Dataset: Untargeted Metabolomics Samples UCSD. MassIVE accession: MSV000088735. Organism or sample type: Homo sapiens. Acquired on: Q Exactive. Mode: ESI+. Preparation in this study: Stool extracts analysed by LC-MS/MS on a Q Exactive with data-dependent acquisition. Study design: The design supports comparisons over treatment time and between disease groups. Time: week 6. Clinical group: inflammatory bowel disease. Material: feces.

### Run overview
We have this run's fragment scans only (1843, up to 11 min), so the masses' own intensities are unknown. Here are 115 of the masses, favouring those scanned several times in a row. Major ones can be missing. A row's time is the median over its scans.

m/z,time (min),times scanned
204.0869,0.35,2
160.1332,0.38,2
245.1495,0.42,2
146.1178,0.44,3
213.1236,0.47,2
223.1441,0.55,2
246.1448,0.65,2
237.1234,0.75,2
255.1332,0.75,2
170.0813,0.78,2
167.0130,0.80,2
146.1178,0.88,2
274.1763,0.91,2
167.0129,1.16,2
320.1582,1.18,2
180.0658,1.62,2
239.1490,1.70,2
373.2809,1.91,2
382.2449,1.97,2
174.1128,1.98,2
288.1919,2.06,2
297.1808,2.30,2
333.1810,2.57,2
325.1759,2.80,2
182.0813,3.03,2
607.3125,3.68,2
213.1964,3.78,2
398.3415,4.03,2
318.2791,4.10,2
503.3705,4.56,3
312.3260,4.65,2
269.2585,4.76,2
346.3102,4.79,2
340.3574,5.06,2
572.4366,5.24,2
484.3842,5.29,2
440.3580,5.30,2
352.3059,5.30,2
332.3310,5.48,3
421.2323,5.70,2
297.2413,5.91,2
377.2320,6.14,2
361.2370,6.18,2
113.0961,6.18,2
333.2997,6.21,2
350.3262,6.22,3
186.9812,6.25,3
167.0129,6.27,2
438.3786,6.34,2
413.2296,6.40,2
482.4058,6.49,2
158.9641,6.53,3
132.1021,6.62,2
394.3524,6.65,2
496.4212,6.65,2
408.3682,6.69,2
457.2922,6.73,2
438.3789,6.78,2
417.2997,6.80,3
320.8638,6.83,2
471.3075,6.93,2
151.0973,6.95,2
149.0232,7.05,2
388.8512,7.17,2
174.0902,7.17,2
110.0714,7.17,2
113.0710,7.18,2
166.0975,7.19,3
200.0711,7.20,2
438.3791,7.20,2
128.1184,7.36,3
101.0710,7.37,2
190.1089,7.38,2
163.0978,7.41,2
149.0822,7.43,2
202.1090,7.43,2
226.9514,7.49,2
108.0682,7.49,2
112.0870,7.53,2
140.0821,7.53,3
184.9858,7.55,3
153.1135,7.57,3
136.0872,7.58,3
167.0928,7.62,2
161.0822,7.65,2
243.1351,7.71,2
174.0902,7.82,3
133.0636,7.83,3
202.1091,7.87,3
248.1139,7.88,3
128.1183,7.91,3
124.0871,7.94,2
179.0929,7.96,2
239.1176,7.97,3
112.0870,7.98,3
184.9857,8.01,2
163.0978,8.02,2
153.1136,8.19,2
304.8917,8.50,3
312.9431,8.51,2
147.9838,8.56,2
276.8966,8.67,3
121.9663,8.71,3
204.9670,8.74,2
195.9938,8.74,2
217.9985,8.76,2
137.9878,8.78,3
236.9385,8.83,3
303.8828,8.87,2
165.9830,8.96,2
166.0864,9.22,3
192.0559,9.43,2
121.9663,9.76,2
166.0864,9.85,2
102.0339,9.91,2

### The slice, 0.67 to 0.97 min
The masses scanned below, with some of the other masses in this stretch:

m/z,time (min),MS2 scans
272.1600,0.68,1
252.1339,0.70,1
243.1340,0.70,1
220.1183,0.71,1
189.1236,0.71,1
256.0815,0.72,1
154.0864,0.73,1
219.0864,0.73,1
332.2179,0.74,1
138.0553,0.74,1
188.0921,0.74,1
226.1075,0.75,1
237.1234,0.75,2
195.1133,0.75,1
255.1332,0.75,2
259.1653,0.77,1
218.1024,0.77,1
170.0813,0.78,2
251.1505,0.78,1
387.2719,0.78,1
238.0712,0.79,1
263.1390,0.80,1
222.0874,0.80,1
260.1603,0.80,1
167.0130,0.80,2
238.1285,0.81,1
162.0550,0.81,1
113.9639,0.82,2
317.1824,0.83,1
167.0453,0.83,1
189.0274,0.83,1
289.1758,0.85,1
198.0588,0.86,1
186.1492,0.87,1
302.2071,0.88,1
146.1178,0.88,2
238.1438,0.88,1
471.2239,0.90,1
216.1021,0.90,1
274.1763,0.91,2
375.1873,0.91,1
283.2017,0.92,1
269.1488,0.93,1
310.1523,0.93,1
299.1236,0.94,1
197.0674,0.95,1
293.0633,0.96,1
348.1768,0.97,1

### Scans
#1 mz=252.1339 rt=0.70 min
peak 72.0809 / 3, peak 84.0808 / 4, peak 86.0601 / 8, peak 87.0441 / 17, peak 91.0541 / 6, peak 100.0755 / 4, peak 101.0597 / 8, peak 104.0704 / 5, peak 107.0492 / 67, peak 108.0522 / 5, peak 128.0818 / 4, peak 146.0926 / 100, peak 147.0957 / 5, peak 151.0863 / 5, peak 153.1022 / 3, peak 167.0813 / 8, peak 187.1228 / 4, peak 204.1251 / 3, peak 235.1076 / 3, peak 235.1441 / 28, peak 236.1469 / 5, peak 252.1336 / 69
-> C12H18N3O3+; most likely C12H17N3O3 as [M+H]+. No structure assigned. Estimated probability 0.82.
Peaks: 252.1336 precursor; 167.0813 C8H11N2O2+; 151.0863 C8H11N2O+; 146.0926 C5H12N3O2+; 107.0492 C7H7O+; 104.0704 C4H10NO2+; 101.0597 C5H9O2+; 100.0755 C5H10NO+; 91.0541 C7H7+; 87.0441 C4H7O2+; 86.0601 C4H8NO+

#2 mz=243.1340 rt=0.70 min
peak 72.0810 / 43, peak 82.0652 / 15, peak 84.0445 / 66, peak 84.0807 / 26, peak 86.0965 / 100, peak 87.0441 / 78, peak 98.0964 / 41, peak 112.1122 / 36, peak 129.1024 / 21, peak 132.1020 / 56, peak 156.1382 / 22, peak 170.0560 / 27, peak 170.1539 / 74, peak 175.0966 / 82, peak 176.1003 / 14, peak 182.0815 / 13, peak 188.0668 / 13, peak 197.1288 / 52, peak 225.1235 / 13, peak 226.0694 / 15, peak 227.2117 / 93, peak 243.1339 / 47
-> Composition C11H19N2O4+; not identified further. Estimated probability 1.00.
Peaks: 243.1339 precursor; 225.1235 C11H17N2O3+; 197.1288 C10H17N2O2+; 182.0815 C9H12NO3+; 175.0966 C8H15O4+; 156.1382 C9H18NO+; 132.1020 C6H14NO2+; 129.1024 C6H13N2O+; 112.1122 C7H14N+; 98.0964 C6H12N+; 87.0441 C4H7O2+; 86.0965 C5H12N+; 84.0807 C5H10N+; 84.0445 C4H6NO+; 82.0652 C5H8N+; 72.0810 C4H10N+

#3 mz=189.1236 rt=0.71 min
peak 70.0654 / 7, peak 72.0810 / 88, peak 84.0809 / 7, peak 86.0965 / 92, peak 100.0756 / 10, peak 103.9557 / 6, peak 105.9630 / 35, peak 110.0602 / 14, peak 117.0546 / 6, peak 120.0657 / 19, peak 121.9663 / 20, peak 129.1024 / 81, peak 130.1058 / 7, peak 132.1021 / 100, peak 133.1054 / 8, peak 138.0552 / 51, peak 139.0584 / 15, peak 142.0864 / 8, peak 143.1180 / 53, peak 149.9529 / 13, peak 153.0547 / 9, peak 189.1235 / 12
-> C8H17N2O3+; most likely C8H16N2O3 as [M+H]+. No structure assigned. Estimated probability 0.95.
Peaks: 189.1235 precursor; 143.1180 C7H15N2O+; 142.0864 C7H12NO2+; 132.1021 C6H14NO2+; 129.1024 C6H13N2O+; 120.0657 C4H10NO3+; 117.0546 C5H9O3+; 110.0602 C6H8NO+; 100.0756 C5H10NO+; 86.0965 C5H12N+; 84.0809 C5H10N+; 72.0810 C4H10N+; 70.0654 C4H8N+

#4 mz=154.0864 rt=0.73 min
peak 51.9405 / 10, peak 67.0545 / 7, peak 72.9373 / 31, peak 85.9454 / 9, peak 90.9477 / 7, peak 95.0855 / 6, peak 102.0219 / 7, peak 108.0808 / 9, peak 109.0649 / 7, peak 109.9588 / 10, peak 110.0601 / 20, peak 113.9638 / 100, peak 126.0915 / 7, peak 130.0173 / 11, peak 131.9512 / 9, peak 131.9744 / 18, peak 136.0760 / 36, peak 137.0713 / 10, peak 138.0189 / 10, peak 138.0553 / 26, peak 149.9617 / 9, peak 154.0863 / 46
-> Composition C8H12NO2+; not identified further. This scan alone may not settle the call.

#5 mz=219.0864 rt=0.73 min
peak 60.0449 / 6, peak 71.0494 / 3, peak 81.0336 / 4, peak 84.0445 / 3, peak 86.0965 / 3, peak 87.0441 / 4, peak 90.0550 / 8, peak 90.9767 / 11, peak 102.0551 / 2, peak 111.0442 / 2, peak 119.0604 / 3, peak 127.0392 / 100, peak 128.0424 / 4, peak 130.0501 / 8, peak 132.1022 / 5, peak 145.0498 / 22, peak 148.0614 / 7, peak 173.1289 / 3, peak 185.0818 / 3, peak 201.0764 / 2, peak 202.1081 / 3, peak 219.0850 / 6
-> Best ion formula, uncertain: C9H15O6+. Estimated probability 0.78.
Peaks: 219.0850 precursor; 145.0498 C6H9O4+; 127.0392 C6H7O3+

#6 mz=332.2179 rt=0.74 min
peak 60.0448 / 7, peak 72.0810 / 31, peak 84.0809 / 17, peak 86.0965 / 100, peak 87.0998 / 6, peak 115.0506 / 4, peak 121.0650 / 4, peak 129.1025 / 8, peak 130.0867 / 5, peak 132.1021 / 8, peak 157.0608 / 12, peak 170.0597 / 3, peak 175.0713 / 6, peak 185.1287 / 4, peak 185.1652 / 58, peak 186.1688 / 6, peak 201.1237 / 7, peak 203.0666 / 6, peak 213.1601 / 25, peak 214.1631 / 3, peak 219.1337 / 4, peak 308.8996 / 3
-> C15H30N3O5+; most likely C15H29N3O5 as [M+H]+. No structure assigned. Estimated probability 0.96.
Peaks: 219.1337 C9H19N2O4+; 213.1601 C11H21N2O2+; 203.0666 C7H11N2O5+; 201.1237 C9H17N2O3+; 185.1652 C10H21N2O+; 185.1287 C9H17N2O2+; 175.0713 C6H11N2O4+; 157.0608 C6H9N2O3+; 132.1021 C6H14NO2+; 130.0867 C6H12NO2+; 129.1025 C6H13N2O+; 115.0506 C4H7N2O2+; 86.0965 C5H12N+; 84.0809 C5H10N+; 72.0810 C4H10N+; 60.0448 C2H6NO+
Structure candidates for C15H29N3O5 [M+H]+, most likely first: Leu-Val-Thr, CC(C)CC(N)C(=O)NC(C(=O)NC(C(=O)O)C(C)O)C(C)C, p=0.09; Ile-Val-Thr, CCC(C)C(N)C(=O)NC(C(=O)NC(C(=O)O)C(C)O)C(C)C, p=0.03; other, p=0.88

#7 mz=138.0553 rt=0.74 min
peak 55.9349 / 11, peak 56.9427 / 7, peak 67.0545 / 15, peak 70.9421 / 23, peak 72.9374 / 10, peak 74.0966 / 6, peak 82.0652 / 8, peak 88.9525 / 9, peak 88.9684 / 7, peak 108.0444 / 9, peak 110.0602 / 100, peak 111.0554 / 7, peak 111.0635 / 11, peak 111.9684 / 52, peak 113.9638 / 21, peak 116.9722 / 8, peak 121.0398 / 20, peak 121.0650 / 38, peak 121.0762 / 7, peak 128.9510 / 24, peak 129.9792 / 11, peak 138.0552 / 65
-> Composition C7H8NO2+; not identified further.

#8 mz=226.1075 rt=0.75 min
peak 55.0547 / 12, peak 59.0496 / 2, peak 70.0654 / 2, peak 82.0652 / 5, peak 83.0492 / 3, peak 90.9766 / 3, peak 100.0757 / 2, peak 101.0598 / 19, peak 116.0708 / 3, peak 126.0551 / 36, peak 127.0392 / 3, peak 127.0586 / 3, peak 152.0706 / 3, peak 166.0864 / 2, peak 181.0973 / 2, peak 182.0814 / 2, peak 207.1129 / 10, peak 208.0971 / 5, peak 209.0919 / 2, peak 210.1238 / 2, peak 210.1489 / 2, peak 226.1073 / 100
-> C11H16NO4+; most likely C11H15NO4 as [M+H]+. No structure assigned. Estimated probability 0.76.
Peaks: 226.1073 precursor; 208.0971 C11H14NO3+; 182.0814 C9H12NO3+; 166.0864 C9H12NO2+; 152.0706 C8H10NO2+; 127.0392 C6H7O3+; 126.0551 C6H8NO2+; 116.0708 C5H10NO2+; 101.0598 C5H9O2+; 100.0757 C5H10NO+; 83.0492 C5H7O+; 82.0652 C5H8N+; 70.0654 C4H8N+; 59.0496 C3H7O+; 55.0547 C4H7+
Structure candidates for C11H15NO4 [M+H]+, most likely first: 5-(3-hydroxy-2-methyl-4-oxo-1-pyridinyl)pentanoic acid, Cc1c(O)c(=O)ccn1CCCCC(=O)O, p=0.17; other, p=0.83

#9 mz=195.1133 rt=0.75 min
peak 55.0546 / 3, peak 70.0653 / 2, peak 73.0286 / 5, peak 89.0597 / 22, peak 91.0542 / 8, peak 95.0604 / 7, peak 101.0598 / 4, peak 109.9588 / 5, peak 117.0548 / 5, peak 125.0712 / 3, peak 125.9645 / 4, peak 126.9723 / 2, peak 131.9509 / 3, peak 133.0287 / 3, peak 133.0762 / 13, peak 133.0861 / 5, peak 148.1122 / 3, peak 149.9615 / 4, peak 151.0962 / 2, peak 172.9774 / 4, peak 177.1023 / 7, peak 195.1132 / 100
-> C10H15N2O2+; most likely C10H14N2O2 as [M+H]+. No structure assigned. Estimated probability 0.74.
Peaks: 195.1132 precursor; 177.1023 C10H13N2O+; 133.0762 C8H9N2+; 125.0712 C6H9N2O+; 101.0598 C5H9O2+; 95.0604 C5H7N2+; 91.0542 C7H7+; 73.0286 C3H5O2+; 70.0653 C4H8N+; 55.0546 C4H7+

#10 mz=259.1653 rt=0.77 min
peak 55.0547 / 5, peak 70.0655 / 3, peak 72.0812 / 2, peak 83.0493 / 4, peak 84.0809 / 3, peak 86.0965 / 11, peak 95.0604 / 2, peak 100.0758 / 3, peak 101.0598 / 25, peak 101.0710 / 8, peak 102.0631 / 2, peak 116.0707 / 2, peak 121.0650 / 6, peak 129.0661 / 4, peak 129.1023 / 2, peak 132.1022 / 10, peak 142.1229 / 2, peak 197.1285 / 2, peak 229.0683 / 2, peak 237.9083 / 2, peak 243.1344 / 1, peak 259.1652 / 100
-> Composition C12H23N2O4+; not identified further. Estimated probability 0.99. Class: Carboxylic acids and derivatives.
Peaks: 259.1652 precursor; 243.1344 C11H19N2O4+; 197.1285 C10H17N2O2+; 142.1229 C8H16NO+; 132.1022 C6H14NO2+; 129.1023 C6H13N2O+; 129.0661 C5H9N2O2+; 121.0650 C8H9O+; 116.0707 C5H10NO2+; 101.0710 C4H9N2O+; 101.0598 C5H9O2+; 100.0758 C5H10NO+; 95.0604 C5H7N2+; 86.0965 C5H12N+; 84.0809 C5H10N+; 83.0493 C5H7O+; 72.0812 C4H10N+; 70.0655 C4H8N+; 55.0547 C4H7+

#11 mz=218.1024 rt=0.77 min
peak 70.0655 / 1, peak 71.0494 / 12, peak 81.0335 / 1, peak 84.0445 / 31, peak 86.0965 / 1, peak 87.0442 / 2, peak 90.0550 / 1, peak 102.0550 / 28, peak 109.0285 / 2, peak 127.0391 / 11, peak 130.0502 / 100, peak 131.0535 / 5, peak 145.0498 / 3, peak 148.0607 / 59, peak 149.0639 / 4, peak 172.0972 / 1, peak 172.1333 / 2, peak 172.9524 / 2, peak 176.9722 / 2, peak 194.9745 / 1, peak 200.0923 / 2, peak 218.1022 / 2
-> C9H16NO5+; most likely C9H15NO5 as [M+H]+. No structure assigned. Estimated probability 0.98. Class: Carboxylic acids and derivatives.
Peaks: 218.1022 precursor; 148.0607 C5H10NO4+; 130.0502 C5H8NO3+; 127.0391 C6H7O3+; 102.0550 C4H8NO2+; 84.0445 C4H6NO+; 71.0494 C4H7O+
Structure candidates for C9H15NO5 [M+H]+, most likely first: 2-(butanoylamino)pentanedioic acid, CCCC(=O)NC(CCC(=O)O)C(=O)O, p=0.43; other, p=0.57

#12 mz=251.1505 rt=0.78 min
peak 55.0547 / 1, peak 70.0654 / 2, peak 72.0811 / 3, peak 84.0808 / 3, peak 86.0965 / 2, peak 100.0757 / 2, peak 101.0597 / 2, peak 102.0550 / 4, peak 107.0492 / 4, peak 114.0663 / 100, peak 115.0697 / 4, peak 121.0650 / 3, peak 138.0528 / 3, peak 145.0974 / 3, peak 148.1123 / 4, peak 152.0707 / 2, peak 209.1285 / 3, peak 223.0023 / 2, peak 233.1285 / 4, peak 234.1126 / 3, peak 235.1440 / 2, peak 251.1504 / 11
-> Low-mass fragments fit 114.0663 C4H8N3O+. Tentative formulas, best first: C12H19N4O2+, score 0.15.

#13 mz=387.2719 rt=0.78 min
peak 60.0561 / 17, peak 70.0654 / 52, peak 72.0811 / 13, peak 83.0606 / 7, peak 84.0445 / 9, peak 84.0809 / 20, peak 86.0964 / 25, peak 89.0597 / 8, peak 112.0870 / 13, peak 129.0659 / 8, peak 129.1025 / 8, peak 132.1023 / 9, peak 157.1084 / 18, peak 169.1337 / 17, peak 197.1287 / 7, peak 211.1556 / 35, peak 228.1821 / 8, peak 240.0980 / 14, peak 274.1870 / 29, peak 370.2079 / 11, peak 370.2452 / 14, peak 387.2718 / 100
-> C17H35N6O4+; most likely C17H34N6O4 as [M+H]+. No structure assigned. Estimated probability 0.94. Class: Polypeptides.
Peaks: 387.2718 precursor; 370.2452 C17H32N5O4+; 274.1870 C11H24N5O3+; 228.1821 C10H22N5O+; 211.1556 C10H19N4O+; 197.1287 C10H17N2O2+; 169.1337 C9H17N2O+; 157.1084 C6H13N4O+; 132.1023 C6H14NO2+; 129.1025 C6H13N2O+; 129.0659 C5H9N2O2+; 112.0870 C5H10N3+; 86.0964 C5H12N+; 84.0809 C5H10N+; 84.0445 C4H6NO+; 83.0606 C4H7N2+; 72.0811 C4H10N+; 70.0654 C4H8N+
Structure candidates for C17H34N6O4 [M+H]+, most likely first: Arg-Val-Ile, CCC(C)C(NC(=O)C(NC(=O)C(N)CCCN=C(N)N)C(C)C)C(=O)O, p=0.17; Arg-Val-Leu, CC(C)CC(NC(=O)C(NC(=O)C(N)CCCN=C(N)N)C(C)C)C(=O)O, p=0.09; other, p=0.74

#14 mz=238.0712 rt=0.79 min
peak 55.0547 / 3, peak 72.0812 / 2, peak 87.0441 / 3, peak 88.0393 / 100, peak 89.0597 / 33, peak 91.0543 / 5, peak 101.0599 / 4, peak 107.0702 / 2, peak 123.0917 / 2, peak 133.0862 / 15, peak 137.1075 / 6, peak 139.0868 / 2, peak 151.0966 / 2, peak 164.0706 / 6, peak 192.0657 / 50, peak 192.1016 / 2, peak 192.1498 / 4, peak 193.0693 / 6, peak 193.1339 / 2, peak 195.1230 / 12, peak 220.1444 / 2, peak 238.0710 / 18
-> Best ion formula, uncertain: C11H12NO5+. Estimated probability 0.88.
Peaks: 238.0710 precursor; 192.0657 C10H10NO3+; 164.0706 C9H10NO2+; 101.0599 C5H9O2+; 91.0543 C7H7+; 88.0393 C3H6NO2+

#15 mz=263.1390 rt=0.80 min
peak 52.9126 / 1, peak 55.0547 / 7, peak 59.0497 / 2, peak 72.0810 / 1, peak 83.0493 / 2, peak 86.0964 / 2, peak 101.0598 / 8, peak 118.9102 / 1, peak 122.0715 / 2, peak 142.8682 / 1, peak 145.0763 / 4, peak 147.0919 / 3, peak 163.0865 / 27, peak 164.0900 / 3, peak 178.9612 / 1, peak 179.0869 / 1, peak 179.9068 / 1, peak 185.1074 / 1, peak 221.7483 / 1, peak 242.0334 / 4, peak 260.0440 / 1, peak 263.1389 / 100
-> Best ion formula, uncertain: C14H19N2O3+. Estimated probability 0.71.
Peaks: 263.1389 precursor; 185.1074 C12H13N2+; 163.0865 C9H11N2O+; 147.0919 C9H11N2+; 145.0763 C9H9N2+; 101.0598 C5H9O2+; 86.0964 C5H12N+; 83.0493 C5H7O+; 72.0810 C4H10N+; 59.0497 C3H7O+; 55.0547 C4H7+

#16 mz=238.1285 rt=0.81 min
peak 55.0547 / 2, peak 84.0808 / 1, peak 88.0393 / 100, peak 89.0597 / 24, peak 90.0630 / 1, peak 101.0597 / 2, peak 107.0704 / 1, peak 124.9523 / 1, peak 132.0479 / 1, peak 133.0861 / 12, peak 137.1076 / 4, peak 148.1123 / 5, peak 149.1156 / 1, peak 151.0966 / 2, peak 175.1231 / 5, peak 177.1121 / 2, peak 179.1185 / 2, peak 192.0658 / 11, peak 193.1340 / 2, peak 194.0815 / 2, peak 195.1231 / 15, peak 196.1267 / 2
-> [M+H]+ of C9H19NO6, probably 2-[2-[2-(2-hydroxyethoxy)ethoxy]ethoxy]ethyl carbamate, NC(=O)OCCOCCOCCOCCO. Estimated probability 0.72. Class: Carboxylic acids and derivatives.
Peaks: 195.1231 C8H19O5+; 133.0861 C6H13O3+; 89.0597 C4H9O2+; 88.0393 C3H6NO2+
Structure candidates for C9H19NO6 [M+H]+, most likely first: 2-[2-[2-(2-hydroxyethoxy)ethoxy]ethoxy]ethyl carbamate, NC(=O)OCCOCCOCCOCCO, p=0.72; other, p=0.28

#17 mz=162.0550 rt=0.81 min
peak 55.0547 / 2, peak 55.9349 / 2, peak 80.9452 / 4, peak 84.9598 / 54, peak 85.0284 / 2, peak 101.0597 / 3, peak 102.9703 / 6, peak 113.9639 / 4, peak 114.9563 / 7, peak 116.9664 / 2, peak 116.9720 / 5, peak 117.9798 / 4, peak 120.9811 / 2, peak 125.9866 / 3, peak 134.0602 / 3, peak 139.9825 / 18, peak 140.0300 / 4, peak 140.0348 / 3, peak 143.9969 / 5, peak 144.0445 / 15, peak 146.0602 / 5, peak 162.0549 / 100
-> Likely metal adduct ion. Estimated probability 0.53.

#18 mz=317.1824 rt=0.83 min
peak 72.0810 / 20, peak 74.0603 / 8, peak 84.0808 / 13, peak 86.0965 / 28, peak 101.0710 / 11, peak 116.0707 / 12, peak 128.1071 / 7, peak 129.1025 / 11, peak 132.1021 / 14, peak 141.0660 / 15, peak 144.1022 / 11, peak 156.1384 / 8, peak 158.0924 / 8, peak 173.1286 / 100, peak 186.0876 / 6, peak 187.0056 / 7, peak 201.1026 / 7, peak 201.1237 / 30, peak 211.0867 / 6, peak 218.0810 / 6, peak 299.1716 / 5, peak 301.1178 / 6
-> C13H25N4O5+; most likely C13H24N4O5 as [M+H]+. No structure assigned. Estimated probability 0.92.
Peaks: 299.1716 C13H23N4O4+; 201.1237 C9H17N2O3+; 201.1026 C12H13N2O+; 186.0876 C7H12N3O3+; 173.1286 C8H17N2O2+; 158.0924 C6H12N3O2+; 156.1384 C9H18NO+; 144.1022 C7H14NO2+; 141.0660 C6H9N2O2+; 132.1021 C6H14NO2+; 129.1025 C6H13N2O+; 128.1071 C7H14NO+; 116.0707 C5H10NO2+; 101.0710 C4H9N2O+; 86.0965 C5H12N+; 84.0808 C5H10N+; 74.0603 C3H8NO+; 72.0810 C4H10N+
Structure candidates for C13H24N4O5 [M+H]+, most likely first: Gln-Gly-Leu, CC(C)CC(NC(=O)CNC(=O)C(N)CCC(N)=O)C(=O)O, p=0.05; Gln-Gly-Ile, CCC(C)C(NC(=O)CNC(=O)C(N)CCC(N)=O)C(=O)O, p=0.05; other, p=0.90

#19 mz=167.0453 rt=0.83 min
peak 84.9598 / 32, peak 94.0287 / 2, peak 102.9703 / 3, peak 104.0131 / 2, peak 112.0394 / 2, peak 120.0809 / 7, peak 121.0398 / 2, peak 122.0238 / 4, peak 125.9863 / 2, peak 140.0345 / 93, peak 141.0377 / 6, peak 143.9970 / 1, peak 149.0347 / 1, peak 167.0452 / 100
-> C7H7N2O3+; most likely C7H6N2O3 as [M+H]+. No structure assigned. Estimated probability 0.99. Class: Pyridines and derivatives.
Peaks: 167.0452 precursor; 140.0345 C6H6NO3+; 122.0238 C6H4NO2+
Structure candidates for C7H6N2O3 [M+H]+, most likely first: 6-carbamoylpyridine-2-carboxylic acid, NC(=O)c1cccc(C(=O)O)n1, p=0.12; 2-carbamoylpyridine-4-carboxylic acid, NC(=O)c1cc(C(=O)O)ccn1, p=0.08; other, p=0.80

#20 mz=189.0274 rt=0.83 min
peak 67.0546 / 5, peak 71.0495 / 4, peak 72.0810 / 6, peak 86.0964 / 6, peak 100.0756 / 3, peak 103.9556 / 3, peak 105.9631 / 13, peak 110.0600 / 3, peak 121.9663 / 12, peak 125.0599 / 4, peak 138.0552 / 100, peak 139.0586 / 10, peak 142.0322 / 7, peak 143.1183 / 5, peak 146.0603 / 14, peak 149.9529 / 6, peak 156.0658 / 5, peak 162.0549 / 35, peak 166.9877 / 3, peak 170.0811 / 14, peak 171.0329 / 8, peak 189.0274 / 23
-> Appears at about the same time as scan 19, and the two masses fit one molecule, C7H6N2O3, as [M+H]+ there and [M+Na]+ here. So this ion is probably C7H6N2NaO3+.

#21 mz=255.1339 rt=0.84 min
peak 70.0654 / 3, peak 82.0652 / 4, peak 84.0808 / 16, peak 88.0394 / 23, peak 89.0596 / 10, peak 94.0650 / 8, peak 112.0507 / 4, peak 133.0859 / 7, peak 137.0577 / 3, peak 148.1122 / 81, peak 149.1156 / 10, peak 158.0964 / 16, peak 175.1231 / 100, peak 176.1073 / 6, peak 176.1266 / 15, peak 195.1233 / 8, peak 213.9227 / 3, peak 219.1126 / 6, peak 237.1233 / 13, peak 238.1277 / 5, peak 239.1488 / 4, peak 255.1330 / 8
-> Tentatively pyrraline, NC(CCCCn1c(C=O)ccc1CO)C(=O)O (C12H18N2O4, [M+H]+). Estimated probability 0.67. Class: Carboxylic acids and derivatives.
Peaks: 255.1330 precursor; 237.1233 C12H17N2O3+; 219.1126 C12H15N2O2+; 176.1073 C11H14NO+; 175.1231 C11H15N2+; 158.0964 C11H12N+; 148.1122 C10H14N+; 133.0859 C6H13O3+; 94.0650 C6H8N+; 89.0596 C4H9O2+; 88.0394 C3H6NO2+; 84.0808 C5H10N+; 82.0652 C5H8N+
Structure candidates for C12H18N2O4 [M+H]+, most likely first: pyrraline, NC(CCCCn1c(C=O)ccc1CO)C(=O)O, p=0.67; NC(CCCCc1cc(CO)[nH]c1C=O)C(=O)O, p=0.04; other, p=0.29

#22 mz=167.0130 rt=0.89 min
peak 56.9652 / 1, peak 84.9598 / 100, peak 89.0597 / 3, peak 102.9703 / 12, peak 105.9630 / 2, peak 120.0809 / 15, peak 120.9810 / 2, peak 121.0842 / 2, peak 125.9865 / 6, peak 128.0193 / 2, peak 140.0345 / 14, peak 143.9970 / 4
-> Likely calcium adduct ion: CaC5H7N2O2+. Estimated probability 0.86.

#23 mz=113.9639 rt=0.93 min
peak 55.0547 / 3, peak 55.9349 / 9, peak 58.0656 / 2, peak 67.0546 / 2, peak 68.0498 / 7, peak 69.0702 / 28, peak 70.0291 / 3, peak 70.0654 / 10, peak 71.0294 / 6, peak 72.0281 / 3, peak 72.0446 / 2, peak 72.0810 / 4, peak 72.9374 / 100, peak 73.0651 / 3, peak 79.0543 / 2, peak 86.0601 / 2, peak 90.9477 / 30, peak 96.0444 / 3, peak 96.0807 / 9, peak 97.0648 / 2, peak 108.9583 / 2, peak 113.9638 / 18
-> Likely iron adduct ion: FeC2H4NO+. Estimated probability 0.97.

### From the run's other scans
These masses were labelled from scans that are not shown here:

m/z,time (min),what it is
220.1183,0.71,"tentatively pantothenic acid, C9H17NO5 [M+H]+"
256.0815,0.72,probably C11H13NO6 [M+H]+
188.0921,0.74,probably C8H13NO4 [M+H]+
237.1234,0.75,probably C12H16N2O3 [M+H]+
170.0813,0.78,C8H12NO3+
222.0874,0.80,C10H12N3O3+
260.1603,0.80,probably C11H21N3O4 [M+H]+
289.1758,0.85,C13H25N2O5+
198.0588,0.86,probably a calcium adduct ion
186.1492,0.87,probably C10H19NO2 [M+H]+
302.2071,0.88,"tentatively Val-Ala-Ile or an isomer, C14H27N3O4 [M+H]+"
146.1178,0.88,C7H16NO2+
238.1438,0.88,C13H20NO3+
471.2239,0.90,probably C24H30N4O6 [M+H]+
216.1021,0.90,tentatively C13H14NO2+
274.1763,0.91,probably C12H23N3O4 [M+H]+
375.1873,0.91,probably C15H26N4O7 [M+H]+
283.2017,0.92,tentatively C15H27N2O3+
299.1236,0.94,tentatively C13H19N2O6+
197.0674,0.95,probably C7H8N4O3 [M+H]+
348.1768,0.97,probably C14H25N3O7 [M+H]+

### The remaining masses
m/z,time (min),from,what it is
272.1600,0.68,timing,probably [M+NH4]+ of the molecule that gives 255.1332 (tentatively pyrraline)
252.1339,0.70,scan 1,probably C12H17N3O3 [M+H]+
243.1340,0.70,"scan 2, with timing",probably [M+NH4]+ of the molecule that gives 226.1075 (C11H15NO4)
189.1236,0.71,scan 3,probably C8H16N2O3 [M+H]+
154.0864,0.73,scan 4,probably C8H12NO2+
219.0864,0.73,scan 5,tentatively C9H15O6+
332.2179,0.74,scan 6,probably C15H29N3O5 [M+H]+
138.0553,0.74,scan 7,probably C7H8NO2+
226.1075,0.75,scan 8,probably C11H15NO4 [M+H]+
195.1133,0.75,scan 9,probably C10H14N2O2 [M+H]+
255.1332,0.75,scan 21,"tentatively pyrraline, C12H18N2O4 [M+H]+"
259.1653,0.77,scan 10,C12H23N2O4+
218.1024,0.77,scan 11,probably C9H15NO5 [M+H]+
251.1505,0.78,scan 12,unlabelled
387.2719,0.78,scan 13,probably C17H34N6O4 [M+H]+
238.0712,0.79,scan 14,tentatively C11H12NO5+
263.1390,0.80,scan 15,tentatively C14H19N2O3+
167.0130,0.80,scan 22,probably a calcium adduct ion
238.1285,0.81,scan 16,"likely 2-[2-[2-(2-hydroxyethoxy)ethoxy]ethoxy]ethyl carbamate, C9H19NO6 [M+H]+, usually a lab contaminant"
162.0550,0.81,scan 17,probably a metal adduct ion
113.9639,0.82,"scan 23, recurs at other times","probably an iron adduct ion (perhaps background, or a peak's tail)"
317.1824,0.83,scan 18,probably C13H24N4O5 [M+H]+
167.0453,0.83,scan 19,probably C7H6N2O3 [M+H]+
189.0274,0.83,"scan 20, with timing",probably [M+Na]+ of the molecule that gives 167.0453 (C7H6N2O3)
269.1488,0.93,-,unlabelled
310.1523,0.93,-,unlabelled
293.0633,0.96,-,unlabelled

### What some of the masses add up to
- At 0.75 min, 2 masses probably come from one molecule, C11H15NO4: 226.1075 [M+H]+ and 243.1340 [M+NH4]+.
- At 0.75 min, 2 masses probably come from one molecule, tentatively pyrraline (C12H18N2O4): 255.1332 [M+H]+ and 272.1600 [M+NH4]+.
- At 0.83 min, 2 masses probably come from one molecule, C7H6N2O3: 167.0453 [M+H]+ and 189.0274 [M+Na]+.